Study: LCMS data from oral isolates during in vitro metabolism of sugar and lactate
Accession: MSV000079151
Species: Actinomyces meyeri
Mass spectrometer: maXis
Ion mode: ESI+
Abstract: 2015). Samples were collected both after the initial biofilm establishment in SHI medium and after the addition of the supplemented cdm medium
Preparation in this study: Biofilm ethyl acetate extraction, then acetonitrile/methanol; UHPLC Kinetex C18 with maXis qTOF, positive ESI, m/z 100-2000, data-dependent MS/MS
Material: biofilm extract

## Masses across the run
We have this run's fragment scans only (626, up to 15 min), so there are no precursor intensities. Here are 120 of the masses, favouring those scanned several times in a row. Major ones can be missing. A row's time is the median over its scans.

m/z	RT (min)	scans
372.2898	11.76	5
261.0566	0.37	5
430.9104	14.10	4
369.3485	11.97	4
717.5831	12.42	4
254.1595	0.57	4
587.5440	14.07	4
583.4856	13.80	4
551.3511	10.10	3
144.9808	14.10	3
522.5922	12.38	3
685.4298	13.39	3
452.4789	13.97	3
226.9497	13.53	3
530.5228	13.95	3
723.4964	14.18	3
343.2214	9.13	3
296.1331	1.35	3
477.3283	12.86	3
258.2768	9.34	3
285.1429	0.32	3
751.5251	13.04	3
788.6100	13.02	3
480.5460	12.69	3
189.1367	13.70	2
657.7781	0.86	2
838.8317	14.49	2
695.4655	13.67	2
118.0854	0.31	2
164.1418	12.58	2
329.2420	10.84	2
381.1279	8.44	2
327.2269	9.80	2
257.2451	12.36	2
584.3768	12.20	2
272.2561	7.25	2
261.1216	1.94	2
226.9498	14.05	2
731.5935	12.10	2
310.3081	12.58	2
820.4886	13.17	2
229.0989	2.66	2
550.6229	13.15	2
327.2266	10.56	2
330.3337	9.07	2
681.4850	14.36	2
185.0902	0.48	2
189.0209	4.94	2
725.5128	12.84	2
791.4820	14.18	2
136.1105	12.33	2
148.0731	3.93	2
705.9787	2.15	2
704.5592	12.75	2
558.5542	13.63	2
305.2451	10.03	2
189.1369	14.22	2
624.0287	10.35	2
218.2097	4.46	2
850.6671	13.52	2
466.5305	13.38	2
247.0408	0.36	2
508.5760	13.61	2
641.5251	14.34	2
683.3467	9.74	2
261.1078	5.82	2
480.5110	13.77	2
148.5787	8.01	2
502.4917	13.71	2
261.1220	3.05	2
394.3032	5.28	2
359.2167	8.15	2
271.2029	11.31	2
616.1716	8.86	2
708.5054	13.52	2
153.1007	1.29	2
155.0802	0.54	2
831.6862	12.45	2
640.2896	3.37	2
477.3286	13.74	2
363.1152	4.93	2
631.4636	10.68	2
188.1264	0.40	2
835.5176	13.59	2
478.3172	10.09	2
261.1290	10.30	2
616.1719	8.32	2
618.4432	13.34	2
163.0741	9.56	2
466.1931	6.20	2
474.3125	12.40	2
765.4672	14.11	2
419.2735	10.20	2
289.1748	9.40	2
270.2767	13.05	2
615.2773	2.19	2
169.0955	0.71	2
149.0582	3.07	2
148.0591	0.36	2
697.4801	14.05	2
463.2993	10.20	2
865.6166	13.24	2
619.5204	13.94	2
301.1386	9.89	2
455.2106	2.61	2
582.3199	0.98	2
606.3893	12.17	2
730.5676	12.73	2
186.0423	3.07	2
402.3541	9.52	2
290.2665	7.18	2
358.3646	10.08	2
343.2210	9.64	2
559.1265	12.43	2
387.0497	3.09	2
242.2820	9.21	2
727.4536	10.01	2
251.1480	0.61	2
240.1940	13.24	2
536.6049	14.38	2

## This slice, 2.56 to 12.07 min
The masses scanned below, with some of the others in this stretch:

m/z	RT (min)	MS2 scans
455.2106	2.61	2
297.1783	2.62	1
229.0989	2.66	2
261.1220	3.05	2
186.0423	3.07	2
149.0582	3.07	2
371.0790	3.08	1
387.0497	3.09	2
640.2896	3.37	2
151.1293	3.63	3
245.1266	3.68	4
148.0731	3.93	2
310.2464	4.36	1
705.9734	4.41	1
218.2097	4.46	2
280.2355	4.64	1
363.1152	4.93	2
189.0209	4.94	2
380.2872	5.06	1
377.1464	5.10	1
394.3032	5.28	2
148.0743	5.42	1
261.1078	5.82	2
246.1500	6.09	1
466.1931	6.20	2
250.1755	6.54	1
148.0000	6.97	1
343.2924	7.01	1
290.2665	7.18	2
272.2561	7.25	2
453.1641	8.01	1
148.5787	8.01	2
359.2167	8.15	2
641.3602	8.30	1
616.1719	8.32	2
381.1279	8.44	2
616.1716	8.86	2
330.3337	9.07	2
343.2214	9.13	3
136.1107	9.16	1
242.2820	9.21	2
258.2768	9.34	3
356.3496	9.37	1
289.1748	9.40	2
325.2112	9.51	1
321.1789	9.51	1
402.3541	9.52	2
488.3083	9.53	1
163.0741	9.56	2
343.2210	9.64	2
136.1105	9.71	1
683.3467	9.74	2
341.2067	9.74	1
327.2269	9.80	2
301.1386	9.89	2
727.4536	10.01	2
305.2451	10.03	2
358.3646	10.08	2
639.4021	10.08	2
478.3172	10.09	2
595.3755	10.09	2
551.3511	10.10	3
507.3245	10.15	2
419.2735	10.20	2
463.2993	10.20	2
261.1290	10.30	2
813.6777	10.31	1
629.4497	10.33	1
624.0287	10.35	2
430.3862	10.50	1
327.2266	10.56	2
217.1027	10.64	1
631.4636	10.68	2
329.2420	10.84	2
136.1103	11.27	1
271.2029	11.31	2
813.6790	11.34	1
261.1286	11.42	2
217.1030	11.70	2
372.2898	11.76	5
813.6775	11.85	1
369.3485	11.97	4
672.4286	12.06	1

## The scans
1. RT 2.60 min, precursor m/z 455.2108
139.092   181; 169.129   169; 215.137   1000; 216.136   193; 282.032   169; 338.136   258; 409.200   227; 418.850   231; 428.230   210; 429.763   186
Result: C20H31N4O8+; most likely C20H30N4O8 as [M+H]+. No structure assigned. A better scan would help confirm this.
Peak assignments: 215.137 C10H19N2O3+; 282.032 C10H8N3O7+ (loss of C10H23NO); 338.136 C15H20N3O6+ (loss of C5H11NO2)
Ranked candidates for C20H30N4O8 [M+H]+: CC(C)C(NC(=O)C1CCCN1C(=O)C(CCC(=O)O)NC(=O)C1CCC(=O)N1)C(=O)O (in silico) 16%; none of these 84%

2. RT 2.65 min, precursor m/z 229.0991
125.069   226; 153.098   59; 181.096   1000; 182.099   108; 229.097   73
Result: [M+H]+ of C10H16N2O2S; a weak lead is cyclo(methionylpropyl), CSCCC1NC(=O)C2CCCN2C1=O or something close to it. A better scan would help confirm this.
Peak assignments: 181.096 C9H13N2O2+ (loss of CH4S)

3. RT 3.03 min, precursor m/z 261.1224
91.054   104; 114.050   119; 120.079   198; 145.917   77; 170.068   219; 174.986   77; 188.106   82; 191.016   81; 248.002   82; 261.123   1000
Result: Ion formula C14H17N2O3+; adduct and structure open. A better scan would help confirm this.

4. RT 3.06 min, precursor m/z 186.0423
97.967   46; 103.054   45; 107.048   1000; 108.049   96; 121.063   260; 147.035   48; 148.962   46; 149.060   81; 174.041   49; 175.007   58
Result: Candidate ion formulas, none certain: C7H8NO5+, score 0.09.

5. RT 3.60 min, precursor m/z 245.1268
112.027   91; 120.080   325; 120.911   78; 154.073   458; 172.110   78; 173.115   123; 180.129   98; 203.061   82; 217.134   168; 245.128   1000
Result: C14H17N2O2+; most likely C14H16N2O2 as [M+H]+. No structure assigned. A better scan would help confirm this.
Peak assignments: 120.080 C8H10N+ (loss of C6H7NO2); 217.134 C13H17N2O+ (loss of CO)
Ranked candidates for C14H16N2O2 [M+H]+: cyclo(L-Phe-D-Pro), O=C1NC(Cc2ccccc2)C(=O)N2CCCC12 23%; none of these 77%

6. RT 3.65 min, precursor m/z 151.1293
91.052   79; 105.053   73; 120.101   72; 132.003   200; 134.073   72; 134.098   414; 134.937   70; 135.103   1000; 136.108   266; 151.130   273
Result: By mass alone: 120.101 C5H14NO2+.

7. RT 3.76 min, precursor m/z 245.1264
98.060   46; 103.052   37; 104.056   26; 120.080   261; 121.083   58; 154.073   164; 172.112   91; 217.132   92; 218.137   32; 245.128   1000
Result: [M+H]+ of C14H16N2O2; a weak lead is cyclo(L-Phe-D-Pro), O=C1NC(Cc2ccccc2)C(=O)N2CCCC12 or something close to it. A better scan would help confirm this.
Peak assignments: 98.060 C5H8NO+ (loss of C9H9NO); 103.052 C8H7+ (loss of C6H10N2O2); 120.080 C8H10N+ (loss of C6H7NO2); 172.112 C12H14N+ (loss of C2H3NO2); 217.132 C13H17N2O+ (loss of CO); 245.128 C14H17N2O2+ (precursor)

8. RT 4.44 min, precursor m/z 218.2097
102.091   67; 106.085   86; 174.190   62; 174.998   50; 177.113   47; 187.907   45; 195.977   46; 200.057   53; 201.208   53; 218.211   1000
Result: Ion formula probably C12H28NO2+. A better scan would help confirm this.

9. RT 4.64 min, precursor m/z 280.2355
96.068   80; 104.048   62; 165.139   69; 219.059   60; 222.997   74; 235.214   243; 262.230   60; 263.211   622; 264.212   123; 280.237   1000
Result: Losses from the precursor: CH3NO to 235.214. By mass alone: 165.139 C10H17N2+.

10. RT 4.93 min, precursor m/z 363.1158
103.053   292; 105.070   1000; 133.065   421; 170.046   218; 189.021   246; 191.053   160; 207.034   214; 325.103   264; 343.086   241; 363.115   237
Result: Candidate ion formulas, none certain: C12H19N4O9+, score 0.10.

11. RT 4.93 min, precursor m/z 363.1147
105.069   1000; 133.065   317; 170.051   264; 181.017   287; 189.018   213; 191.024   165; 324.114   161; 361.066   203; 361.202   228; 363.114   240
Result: Candidate ion formulas, none certain: C16H19N4O4S+, score 0.09.

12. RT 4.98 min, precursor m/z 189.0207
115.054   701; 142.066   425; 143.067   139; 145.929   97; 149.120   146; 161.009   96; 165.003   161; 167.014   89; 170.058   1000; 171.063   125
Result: No confident match or formula.

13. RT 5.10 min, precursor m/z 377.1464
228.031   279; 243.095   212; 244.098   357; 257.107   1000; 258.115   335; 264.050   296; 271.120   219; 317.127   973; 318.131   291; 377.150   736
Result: C22H21N2O4+; most likely C22H20N2O4 as [M+H]+. No structure assigned. A better scan would help confirm this.
Peak assignments: 257.107 C18H13N2+ (loss of C4H8O4); 271.120 C19H15N2+ (loss of C3H6O4); 317.127 C20H17N2O2+ (loss of C2H4O2); 377.150 C22H21N2O4+ (precursor)

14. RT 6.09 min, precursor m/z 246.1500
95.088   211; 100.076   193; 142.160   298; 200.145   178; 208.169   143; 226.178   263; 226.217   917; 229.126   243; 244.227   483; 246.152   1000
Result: Losses from the precursor: CH2O2 to 200.145. By mass alone: 142.160 C9H20N+.

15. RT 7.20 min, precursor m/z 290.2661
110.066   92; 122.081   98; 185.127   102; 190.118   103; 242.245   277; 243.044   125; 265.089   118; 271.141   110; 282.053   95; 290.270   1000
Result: By mass alone: 122.081 C4H12NO3+.

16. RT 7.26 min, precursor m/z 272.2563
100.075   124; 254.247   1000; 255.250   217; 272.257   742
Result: C16H34NO2+; most likely C16H33NO2 as [M+H]+. No structure assigned. A better scan would help confirm this.
Peak assignments: 100.075 C5H10NO+ (loss of C11H24O); 254.247 C16H32NO+ (loss of H2O); 272.257 C16H34NO2+ (precursor)

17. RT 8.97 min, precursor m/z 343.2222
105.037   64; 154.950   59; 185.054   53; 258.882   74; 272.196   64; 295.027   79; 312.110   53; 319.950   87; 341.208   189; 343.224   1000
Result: Ion formula probably C20H32NaO3+. Another ion of the same compound would help confirm this.

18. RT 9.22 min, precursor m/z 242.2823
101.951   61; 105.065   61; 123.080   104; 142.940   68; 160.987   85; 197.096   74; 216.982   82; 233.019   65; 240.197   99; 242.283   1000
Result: Ion formula probably C16H36N+. A better scan would help confirm this.

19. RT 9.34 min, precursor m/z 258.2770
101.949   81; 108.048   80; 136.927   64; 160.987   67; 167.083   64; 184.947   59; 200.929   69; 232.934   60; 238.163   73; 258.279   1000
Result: Ion formula probably C16H36NO+. A better scan would help confirm this.

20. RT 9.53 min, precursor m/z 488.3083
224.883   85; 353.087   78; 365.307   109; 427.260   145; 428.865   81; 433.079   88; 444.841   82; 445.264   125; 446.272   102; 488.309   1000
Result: Ion formula probably C23H48NNaO6P+. A better scan would help confirm this.

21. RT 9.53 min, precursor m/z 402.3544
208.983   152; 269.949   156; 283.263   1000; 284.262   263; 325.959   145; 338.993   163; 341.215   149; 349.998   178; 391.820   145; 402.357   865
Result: Ion formula C23H48NO4+; adduct and structure open. A better scan would help confirm this. Much of the strong signal is not assigned to this ion.

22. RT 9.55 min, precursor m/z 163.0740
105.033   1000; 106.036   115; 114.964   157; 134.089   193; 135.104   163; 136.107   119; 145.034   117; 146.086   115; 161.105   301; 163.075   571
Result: Ion formula C10H11O2+; adduct and structure open. A better scan would help confirm this.

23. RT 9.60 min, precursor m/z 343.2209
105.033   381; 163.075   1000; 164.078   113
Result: Candidate ion formulas, none certain: C17H31N2O5+, score 0.09.

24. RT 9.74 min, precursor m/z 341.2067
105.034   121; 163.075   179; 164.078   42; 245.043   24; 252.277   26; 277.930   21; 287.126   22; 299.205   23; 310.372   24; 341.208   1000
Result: Ion formula probably C20H30NaO3+. Another ion of the same compound would help confirm this.
Peak assignments: 105.034 C7H5O+; 163.075 C10H11O2+ (loss of C10H19NaO); 341.208 C20H30NaO3+ (precursor)

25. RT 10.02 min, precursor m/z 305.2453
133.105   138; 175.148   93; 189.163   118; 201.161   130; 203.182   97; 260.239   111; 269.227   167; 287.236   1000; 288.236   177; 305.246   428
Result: Ion formula C20H33O2+; adduct and structure open. A better scan would help confirm this.
Peak assignments: 175.148 C13H19+ (loss of C7H14O2); 189.163 C14H21+ (loss of C6H12O2); 269.227 C20H29+ (loss of 2 H2O); 287.236 C20H31O+ (loss of H2O); 305.246 C20H33O2+ (precursor)

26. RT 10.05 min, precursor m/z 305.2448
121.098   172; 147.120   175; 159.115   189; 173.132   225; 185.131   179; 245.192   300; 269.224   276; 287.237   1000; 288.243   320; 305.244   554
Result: Ion formula C20H33O2+; adduct and structure open. A better scan would help confirm this.
Peak assignments: 159.115 C12H15+ (loss of C8H18O2); 173.132 C13H17+ (loss of C7H16O2); 245.192 C17H25O+ (loss of C3H8O); 269.224 C20H29+ (loss of 2 H2O); 287.237 C20H31O+ (loss of H2O); 305.244 C20H33O2+ (precursor)

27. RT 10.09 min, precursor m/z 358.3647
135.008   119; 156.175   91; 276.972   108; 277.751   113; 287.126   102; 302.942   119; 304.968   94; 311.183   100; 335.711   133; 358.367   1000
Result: Ion formula probably C22H48NO2+. A better scan would help confirm this.

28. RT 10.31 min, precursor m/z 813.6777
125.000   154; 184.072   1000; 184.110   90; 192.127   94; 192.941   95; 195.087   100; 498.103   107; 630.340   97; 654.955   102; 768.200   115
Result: A weak lead: SM 42:2;O2, C47H93N2O6P, [M+H]+. A better scan would help confirm this.
Peak assignments: 125.000 C2H6O4P+; 184.072 C5H15NO4P+

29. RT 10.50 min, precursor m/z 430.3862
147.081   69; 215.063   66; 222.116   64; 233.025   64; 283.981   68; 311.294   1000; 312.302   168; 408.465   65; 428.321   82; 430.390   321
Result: Ion formula probably C25H52NO4+. A better scan would help confirm this.
Peak assignments: 147.081 C10H11O+; 311.294 C20H39O2+ (loss of C5H13NO2); 430.390 C25H52NO4+ (precursor)

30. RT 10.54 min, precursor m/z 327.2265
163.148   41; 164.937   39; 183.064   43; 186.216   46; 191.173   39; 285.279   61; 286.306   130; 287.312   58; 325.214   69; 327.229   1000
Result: Ion formula probably C20H32NaO2+. Another ion of the same compound would help confirm this.

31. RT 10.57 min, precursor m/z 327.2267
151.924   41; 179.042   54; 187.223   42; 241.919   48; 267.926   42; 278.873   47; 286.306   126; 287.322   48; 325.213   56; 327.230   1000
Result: Ion formula probably C20H32NaO2+. Another ion of the same compound would help confirm this.

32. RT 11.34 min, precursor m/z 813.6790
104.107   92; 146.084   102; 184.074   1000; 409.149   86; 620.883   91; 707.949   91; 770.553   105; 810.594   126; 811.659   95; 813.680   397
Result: A weak lead: SM 42:2;O2, C47H93N2O6P, [M+H]+. A better scan would help confirm this.
Peak assignments: 104.107 C5H14NO+; 813.680 C47H94N2O6P+ (precursor)

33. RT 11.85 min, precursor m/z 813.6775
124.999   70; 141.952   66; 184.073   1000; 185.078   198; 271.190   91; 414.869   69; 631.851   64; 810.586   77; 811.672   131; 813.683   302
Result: C47H94N2O6P+; most likely C47H93N2O6P as [M+H]+. No structure assigned. A better scan would help confirm this.
Peak assignments: 184.073 C5H15NO4P+; 813.683 C47H94N2O6P+ (precursor)

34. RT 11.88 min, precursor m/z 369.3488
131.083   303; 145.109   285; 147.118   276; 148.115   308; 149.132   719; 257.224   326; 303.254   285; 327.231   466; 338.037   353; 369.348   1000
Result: Ion formula probably C27H45+. A better scan would help confirm this. Much of the strong signal is not assigned to this ion.

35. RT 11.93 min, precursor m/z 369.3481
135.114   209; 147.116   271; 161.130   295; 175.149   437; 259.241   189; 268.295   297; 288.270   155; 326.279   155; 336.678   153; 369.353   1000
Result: No annotation.

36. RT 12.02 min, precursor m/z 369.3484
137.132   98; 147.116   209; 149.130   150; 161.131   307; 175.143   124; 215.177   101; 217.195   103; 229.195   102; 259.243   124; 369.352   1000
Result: Ion formula probably C27H45+. A better scan would help confirm this.
Peak assignments: 137.132 C10H17+; 147.116 C11H15+; 161.131 C12H17+; 215.177 C16H23+ (loss of C11H22); 217.195 C16H25+ (loss of C11H20); 229.195 C17H25+ (loss of C10H20); 259.243 C19H31+ (loss of C8H14); 369.352 C27H45+ (precursor)

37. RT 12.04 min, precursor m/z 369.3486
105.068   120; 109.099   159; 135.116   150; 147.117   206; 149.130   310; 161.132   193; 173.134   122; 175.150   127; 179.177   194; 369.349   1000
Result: Ion formula probably C27H45+. A better scan would help confirm this.

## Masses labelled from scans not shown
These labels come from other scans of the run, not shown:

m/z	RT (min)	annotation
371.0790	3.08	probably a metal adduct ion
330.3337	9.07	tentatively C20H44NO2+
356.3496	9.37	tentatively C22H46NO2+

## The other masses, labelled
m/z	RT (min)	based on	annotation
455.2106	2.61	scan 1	probably C20H30N4O8 [M+H]+
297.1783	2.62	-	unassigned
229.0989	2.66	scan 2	tentatively cyclo(methionylpropyl) or an isomer, C10H16N2O2S [M+H]+
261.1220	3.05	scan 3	probably C14H17N2O3+
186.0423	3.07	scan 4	unassigned
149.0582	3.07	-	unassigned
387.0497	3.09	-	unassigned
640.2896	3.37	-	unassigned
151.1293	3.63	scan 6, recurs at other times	unassigned (perhaps background, or a peak's tail)
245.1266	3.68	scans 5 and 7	tentatively cyclo(L-Phe-D-Pro) or an isomer, C14H16N2O2 [M+H]+
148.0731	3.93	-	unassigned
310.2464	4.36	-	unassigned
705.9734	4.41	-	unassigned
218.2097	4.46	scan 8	tentatively C12H28NO2+
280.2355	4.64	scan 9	unassigned
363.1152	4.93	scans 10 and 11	unassigned
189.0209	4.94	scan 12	unassigned
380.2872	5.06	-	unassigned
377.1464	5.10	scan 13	probably C22H20N2O4 [M+H]+
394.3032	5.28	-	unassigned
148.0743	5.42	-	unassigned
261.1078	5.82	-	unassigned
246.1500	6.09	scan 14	unassigned
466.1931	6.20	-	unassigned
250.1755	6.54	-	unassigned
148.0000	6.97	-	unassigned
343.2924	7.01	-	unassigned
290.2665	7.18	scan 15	unassigned
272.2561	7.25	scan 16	probably C16H33NO2 [M+H]+
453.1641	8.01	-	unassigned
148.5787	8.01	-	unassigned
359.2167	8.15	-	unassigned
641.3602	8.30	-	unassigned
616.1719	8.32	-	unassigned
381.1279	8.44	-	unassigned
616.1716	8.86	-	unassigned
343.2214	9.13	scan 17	tentatively C20H32NaO3+
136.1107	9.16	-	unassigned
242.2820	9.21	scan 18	tentatively C16H36N+
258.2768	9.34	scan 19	tentatively C16H36NO+
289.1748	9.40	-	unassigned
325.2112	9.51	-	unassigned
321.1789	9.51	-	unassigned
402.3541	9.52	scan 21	probably C23H48NO4+ (the spectrum may be mixed)
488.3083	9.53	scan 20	tentatively C23H48NNaO6P+
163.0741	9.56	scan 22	probably C10H11O2+
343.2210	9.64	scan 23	unassigned
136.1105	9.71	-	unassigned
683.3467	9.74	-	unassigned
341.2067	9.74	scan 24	tentatively C20H30NaO3+
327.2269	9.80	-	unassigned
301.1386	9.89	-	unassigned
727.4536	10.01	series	probably an ethoxylated polymer, in a series 44.026 Da apart in neutral mass
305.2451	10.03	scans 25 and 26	probably C20H33O2+
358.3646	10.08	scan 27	tentatively C22H48NO2+
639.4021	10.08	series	probably an ethoxylated polymer, in a series 44.026 Da apart in neutral mass
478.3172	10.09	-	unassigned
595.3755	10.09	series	probably an ethoxylated polymer, in a series 44.026 Da apart in neutral mass
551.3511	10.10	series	probably an ethoxylated polymer, in a series 44.026 Da apart in neutral mass
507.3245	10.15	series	probably an ethoxylated polymer, in a series 44.026 Da apart in neutral mass
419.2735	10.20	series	probably an ethoxylated polymer, in a series 44.026 Da apart in neutral mass
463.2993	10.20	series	probably an ethoxylated polymer, in a series 44.026 Da apart in neutral mass
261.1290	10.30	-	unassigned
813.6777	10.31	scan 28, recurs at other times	tentatively SM 42:2;O2, C47H93N2O6P [M+H]+ (perhaps background, or a peak's tail)
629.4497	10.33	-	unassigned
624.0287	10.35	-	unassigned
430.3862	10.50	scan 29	tentatively C25H52NO4+
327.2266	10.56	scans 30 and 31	tentatively C20H32NaO2+
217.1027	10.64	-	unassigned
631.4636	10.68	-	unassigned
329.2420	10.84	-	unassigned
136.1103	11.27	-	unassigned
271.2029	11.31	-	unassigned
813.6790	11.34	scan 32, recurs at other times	tentatively SM 42:2;O2, C47H93N2O6P [M+H]+ (perhaps background, or a peak's tail)
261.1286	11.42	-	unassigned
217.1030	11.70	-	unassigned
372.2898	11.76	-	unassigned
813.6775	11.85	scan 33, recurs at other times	probably C47H93N2O6P [M+H]+ (perhaps background, or a peak's tail)
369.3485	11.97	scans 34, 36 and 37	tentatively C27H45+ (the spectrum may be mixed)
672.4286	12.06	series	probably an ethoxylated polymer, in a series 44.026 Da apart in neutral mass